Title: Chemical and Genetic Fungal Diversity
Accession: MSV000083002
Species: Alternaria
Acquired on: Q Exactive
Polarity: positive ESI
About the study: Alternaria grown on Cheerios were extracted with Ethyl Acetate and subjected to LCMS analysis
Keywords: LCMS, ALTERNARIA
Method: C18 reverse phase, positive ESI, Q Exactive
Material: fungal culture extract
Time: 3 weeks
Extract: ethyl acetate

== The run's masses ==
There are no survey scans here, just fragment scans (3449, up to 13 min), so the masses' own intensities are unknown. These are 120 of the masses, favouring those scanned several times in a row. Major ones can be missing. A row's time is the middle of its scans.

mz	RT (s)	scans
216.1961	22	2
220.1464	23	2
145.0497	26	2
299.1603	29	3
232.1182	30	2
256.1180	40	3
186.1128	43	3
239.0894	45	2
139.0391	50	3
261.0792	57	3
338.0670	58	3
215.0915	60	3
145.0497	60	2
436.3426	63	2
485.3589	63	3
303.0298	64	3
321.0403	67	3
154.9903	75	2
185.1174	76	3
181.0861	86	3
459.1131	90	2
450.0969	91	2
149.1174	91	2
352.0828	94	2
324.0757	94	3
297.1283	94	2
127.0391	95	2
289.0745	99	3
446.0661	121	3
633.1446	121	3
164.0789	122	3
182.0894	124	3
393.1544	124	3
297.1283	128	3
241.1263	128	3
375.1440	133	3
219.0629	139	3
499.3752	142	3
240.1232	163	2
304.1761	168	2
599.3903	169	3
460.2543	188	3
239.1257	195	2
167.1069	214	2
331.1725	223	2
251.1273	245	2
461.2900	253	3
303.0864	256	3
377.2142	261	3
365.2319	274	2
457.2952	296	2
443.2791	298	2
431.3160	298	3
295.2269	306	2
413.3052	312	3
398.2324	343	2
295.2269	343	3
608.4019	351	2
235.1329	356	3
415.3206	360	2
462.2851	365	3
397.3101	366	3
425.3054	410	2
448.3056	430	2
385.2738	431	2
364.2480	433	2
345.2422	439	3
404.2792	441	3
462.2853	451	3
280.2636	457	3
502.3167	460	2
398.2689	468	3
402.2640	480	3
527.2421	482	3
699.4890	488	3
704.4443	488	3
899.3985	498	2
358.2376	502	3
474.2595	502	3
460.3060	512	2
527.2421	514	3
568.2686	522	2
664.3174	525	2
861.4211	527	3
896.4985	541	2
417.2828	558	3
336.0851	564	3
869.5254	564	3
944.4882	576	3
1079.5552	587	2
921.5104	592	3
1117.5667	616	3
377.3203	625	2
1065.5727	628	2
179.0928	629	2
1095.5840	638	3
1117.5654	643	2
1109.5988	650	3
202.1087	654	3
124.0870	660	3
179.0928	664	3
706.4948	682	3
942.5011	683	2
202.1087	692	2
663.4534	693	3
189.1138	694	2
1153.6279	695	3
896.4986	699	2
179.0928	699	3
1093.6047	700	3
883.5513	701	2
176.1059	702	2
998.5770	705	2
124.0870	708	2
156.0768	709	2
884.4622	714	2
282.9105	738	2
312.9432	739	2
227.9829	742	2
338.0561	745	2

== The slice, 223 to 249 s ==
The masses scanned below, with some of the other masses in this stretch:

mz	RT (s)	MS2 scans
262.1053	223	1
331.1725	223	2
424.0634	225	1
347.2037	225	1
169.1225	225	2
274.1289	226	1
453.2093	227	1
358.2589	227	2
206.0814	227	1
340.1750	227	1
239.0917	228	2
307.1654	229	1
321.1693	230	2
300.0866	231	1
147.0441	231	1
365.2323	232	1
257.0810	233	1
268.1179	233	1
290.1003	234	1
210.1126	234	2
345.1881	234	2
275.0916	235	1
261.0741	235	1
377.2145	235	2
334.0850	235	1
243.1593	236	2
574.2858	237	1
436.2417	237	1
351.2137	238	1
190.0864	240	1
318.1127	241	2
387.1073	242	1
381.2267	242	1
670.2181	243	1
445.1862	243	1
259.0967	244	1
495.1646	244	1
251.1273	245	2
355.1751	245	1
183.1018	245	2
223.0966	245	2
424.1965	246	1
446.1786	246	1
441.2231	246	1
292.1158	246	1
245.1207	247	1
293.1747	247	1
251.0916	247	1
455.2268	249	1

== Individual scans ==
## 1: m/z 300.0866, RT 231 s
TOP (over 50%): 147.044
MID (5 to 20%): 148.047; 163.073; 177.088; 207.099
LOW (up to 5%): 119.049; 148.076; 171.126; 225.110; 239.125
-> Composition C16H14NO5+; not identified further. Confidence 1.00. Likely class: Cinnamic acids and derivatives.

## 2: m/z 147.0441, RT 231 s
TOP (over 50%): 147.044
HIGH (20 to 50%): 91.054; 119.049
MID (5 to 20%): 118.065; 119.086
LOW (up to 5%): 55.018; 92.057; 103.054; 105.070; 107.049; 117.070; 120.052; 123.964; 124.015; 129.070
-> Composition C9H7O2+; not identified further. Confidence 1.00.

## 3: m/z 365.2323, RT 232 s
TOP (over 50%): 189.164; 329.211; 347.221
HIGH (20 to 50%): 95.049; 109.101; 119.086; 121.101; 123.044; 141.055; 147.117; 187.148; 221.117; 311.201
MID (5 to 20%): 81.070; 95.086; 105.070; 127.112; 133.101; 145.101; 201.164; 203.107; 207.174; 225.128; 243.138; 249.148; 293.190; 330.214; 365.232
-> Composition C21H33O5+; not identified further. Confidence 1.00.

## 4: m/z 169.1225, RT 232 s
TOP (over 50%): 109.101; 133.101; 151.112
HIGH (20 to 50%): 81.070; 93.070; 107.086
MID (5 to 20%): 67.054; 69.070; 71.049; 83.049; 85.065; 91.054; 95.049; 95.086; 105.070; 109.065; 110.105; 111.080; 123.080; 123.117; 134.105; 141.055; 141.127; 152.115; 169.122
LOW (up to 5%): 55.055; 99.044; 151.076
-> Composition C10H17O2+; not identified further. Confidence 1.00. Likely class: Lactones.

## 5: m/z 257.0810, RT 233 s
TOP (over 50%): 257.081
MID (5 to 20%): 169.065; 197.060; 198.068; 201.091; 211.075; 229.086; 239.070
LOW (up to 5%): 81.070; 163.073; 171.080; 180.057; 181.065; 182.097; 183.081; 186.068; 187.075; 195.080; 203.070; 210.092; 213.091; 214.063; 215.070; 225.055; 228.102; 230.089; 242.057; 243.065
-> Assigned ions: 239.070 C15H11O3+, 229.086 C14H13O3+, 211.075 C14H11O2+, 201.091 C13H13O2+, 197.060 C13H9O2+, 169.065 C12H9O+. Composition C15H13O4+; not identified further. Confidence 1.00.

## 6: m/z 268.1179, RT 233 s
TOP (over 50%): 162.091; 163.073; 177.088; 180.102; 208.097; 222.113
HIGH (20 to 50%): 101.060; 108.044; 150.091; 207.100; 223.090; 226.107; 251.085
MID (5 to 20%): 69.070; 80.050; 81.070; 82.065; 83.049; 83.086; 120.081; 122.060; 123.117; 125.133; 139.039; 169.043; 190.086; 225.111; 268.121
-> Ion C13H18NO5+, likely [M+H]+ of C13H17NO5; structure open. Confidence 0.98.
Possible structures for C13H17NO5 [M+H]+ (probability):
- CC(=O)OCc1ccc(C=O)n1CCCCC(=O)O (in silico), p=9%
- CC(=O)OCC(=O)c1cccn1CC(C)OC(C)=O, p=3%
- something else, p=88%

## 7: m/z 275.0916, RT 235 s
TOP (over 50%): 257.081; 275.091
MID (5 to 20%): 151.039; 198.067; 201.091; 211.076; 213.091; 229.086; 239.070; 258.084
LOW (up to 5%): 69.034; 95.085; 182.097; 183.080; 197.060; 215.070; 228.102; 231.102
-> Assigned product ions: 257.081 C15H13O4+, 239.070 C15H11O3+, 229.086 C14H13O3+. Ion C15H15O5+, likely [M+H]+ of C15H14O5; structure open. Confidence 0.96. Likely class: Benzopyrans.
Possible structures (probability):
- Altenuene, COc1cc(O)c2c(c1)C1=CC(O)C(O)CC1(C)OC2=O as [M+H-H2O]+, p=6%
- (R)Semivioxanthin, COc1cc(O)c2c(O)c3c(cc2c1)CC(C)OC3=O as [M+H]+, p=5%
- COc1cc(O)c2c(c1)C1=CC(=O)CCC1(C)OC2=O as [M+H]+ (in silico), p=3%
- something else, p=86%

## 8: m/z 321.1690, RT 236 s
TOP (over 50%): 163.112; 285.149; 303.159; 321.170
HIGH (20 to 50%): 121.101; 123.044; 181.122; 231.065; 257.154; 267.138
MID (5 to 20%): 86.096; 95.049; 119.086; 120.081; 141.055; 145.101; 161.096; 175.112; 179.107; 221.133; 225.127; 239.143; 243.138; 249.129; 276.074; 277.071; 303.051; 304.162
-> Fragment formulas: 303.159 C18H23O4+, 285.149 C18H21O3+, 163.112 C11H15O+. Ion C18H25O5+; neutral C18H24O5, RDBE 7; structure open.

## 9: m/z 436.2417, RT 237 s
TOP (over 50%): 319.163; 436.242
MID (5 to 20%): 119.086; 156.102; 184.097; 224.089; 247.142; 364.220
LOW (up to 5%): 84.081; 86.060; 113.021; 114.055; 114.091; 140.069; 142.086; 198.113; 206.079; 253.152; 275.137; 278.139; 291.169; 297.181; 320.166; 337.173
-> Ion C20H35N3NaO6+, likely [M+Na]+ of C20H35N3O6; structure open. Confidence 0.97.

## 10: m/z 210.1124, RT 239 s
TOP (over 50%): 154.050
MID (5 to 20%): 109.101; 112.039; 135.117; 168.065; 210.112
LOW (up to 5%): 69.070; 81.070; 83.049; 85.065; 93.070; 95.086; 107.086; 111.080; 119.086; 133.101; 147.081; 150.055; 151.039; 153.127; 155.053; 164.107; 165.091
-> Ion C11H16NO3+, likely [M+H]+ of C11H15NO3; structure open. Confidence 0.84.

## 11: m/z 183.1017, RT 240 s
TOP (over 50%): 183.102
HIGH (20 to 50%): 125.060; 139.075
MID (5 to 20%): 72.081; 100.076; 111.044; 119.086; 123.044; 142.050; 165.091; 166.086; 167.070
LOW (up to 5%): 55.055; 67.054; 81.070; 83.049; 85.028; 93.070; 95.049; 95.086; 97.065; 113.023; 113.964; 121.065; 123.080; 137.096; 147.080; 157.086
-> Peaks explained: 167.070 C9H11O3+, 139.075 C8H11O2+, 125.060 C7H9O2+, 123.044 C7H7O2+. Composition C10H15O3+; not identified further. Confidence 1.00.

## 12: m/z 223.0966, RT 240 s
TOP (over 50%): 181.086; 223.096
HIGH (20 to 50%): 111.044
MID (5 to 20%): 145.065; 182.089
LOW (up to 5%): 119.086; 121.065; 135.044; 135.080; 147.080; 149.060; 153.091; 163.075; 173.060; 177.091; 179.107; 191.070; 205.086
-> Assigned ions: 181.086 C10H13O3+, 111.044 C6H7O2+. Composition C12H15O4+; not identified further. Confidence 1.00.

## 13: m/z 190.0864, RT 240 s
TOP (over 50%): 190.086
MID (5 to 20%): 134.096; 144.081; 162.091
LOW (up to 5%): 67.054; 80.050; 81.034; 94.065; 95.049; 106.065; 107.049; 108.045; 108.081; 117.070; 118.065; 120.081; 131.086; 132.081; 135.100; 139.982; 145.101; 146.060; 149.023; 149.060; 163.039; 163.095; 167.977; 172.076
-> Peaks explained: 162.091 C10H12NO+, 144.081 C10H10N+, 134.096 C9H12N+. Composition C11H12NO2+; not identified further. Confidence 0.99.

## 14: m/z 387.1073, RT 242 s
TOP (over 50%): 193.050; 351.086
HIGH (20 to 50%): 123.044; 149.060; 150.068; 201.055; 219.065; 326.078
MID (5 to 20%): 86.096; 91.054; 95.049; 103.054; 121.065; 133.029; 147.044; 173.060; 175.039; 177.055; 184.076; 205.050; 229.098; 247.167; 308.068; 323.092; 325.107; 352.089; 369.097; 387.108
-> Assigned ions: 351.086 C20H15O6+, 193.050 C10H9O4+. C20H19O8+ fits the precursor's mass; [M+H]+ of C20H18O8. Structure not assigned.

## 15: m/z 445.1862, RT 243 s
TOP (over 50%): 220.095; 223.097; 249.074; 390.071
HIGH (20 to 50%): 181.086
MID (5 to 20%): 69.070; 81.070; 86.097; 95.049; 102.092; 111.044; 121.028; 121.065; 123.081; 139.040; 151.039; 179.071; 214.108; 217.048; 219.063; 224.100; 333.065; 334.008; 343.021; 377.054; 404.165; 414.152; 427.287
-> Assigned ions: 223.097 C12H15O4+, 181.086 C10H13O3+. Composition C24H29O8+; not identified further. Confidence 0.94.

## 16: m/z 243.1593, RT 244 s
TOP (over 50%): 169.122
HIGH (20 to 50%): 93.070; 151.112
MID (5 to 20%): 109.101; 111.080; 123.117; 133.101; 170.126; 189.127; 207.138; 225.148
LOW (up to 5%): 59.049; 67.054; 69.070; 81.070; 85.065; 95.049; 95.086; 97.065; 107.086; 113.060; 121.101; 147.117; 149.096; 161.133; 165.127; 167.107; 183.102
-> Assigned product ions: 225.148 C13H21O3+, 207.138 C13H19O2+, 169.122 C10H17O2+, 151.112 C10H15O+, 109.101 C8H13+, 93.070 C7H9+. Ion C13H23O4+, likely [M+H]+ of C13H22O4; structure open. Confidence 0.97.

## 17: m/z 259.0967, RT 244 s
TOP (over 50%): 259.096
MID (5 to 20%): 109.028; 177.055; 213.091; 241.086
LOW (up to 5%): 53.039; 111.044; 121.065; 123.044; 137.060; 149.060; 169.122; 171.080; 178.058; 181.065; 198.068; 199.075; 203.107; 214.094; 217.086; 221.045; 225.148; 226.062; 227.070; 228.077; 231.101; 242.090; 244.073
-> Ion C15H15O4+, likely [M+H]+ of C15H14O4; structure open. Confidence 0.94.

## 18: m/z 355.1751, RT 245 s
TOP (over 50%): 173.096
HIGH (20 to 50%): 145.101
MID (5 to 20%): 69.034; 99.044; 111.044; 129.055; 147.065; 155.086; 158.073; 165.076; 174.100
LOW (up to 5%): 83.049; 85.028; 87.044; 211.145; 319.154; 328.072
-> Ion C18H27O7+, likely [M+H]+ of C18H26O7; structure open. Confidence 0.93.

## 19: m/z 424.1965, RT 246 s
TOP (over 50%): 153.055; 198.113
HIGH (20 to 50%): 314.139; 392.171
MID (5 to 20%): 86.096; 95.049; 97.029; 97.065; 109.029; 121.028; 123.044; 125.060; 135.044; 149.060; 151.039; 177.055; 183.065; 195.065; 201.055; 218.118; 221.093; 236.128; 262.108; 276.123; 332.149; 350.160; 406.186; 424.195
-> Composition C21H30NO8+; not identified further. Confidence 0.99.

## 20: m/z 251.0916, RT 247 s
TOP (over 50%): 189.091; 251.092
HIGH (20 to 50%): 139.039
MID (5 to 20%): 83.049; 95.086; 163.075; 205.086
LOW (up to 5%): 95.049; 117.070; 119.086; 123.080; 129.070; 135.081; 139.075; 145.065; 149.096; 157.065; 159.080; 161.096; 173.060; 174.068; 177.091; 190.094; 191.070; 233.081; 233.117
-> Ion C13H15O5+, likely [M+H]+ of C13H14O5; structure open. Confidence 0.96.

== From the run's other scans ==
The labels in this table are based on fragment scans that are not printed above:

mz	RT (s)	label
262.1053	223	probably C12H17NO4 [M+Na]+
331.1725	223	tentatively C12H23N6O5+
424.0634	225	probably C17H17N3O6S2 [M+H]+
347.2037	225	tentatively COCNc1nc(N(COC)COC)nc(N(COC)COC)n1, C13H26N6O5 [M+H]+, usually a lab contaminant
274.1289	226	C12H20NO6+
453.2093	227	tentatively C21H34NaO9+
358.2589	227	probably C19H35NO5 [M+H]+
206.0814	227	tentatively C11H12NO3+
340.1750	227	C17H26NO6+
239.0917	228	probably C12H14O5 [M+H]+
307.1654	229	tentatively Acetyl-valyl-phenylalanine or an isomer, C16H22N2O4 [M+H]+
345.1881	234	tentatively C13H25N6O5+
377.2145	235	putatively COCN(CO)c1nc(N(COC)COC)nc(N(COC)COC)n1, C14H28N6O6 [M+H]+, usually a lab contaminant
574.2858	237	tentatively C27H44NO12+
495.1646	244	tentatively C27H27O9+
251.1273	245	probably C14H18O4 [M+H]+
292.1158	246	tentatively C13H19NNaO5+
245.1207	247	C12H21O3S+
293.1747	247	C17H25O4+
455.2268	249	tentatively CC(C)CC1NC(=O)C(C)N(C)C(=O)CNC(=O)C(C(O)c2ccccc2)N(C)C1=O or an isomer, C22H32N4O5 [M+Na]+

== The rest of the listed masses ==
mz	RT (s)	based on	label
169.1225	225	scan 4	C10H17O2+
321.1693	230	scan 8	C18H25O5+
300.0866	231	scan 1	C16H14NO5+
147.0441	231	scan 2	C9H7O2+
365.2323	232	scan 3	C21H33O5+
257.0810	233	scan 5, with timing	probably [M+H-H2O]+ of the molecule that gives 275.0916 (C15H14O5)
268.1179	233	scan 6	probably C13H17NO5 [M+H]+
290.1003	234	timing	probably [M+Na]+ of the molecule that gives 268.1179 (C13H17NO5)
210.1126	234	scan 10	probably C11H15NO3 [M+H]+
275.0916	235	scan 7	probably C15H14O5 [M+H]+
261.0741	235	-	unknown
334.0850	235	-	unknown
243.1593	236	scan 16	probably C13H22O4 [M+H]+
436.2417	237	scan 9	probably C20H35N3O6 [M+Na]+
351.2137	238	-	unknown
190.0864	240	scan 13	C11H12NO2+
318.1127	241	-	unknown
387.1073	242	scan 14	probably C20H18O8 [M+H]+
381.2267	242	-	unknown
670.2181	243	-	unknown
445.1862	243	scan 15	C24H29O8+
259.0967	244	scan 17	probably C15H14O4 [M+H]+
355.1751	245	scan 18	probably C18H26O7 [M+H]+
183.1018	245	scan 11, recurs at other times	C10H15O3+ (perhaps background, or a peak's tail)
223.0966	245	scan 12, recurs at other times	C12H15O4+ (perhaps background, or a peak's tail)
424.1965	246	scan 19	C21H30NO8+
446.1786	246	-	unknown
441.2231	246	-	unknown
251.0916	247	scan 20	probably C13H14O5 [M+H]+

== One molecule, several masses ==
- At 233 s, 2 masses probably come from one molecule, C13H17NO5: 268.1179 [M+H]+ and 290.1003 [M+Na]+.
- At 235 s, 2 masses probably come from one molecule, C15H14O5: 275.0916 [M+H]+ and 257.0810 [M+H-H2O]+.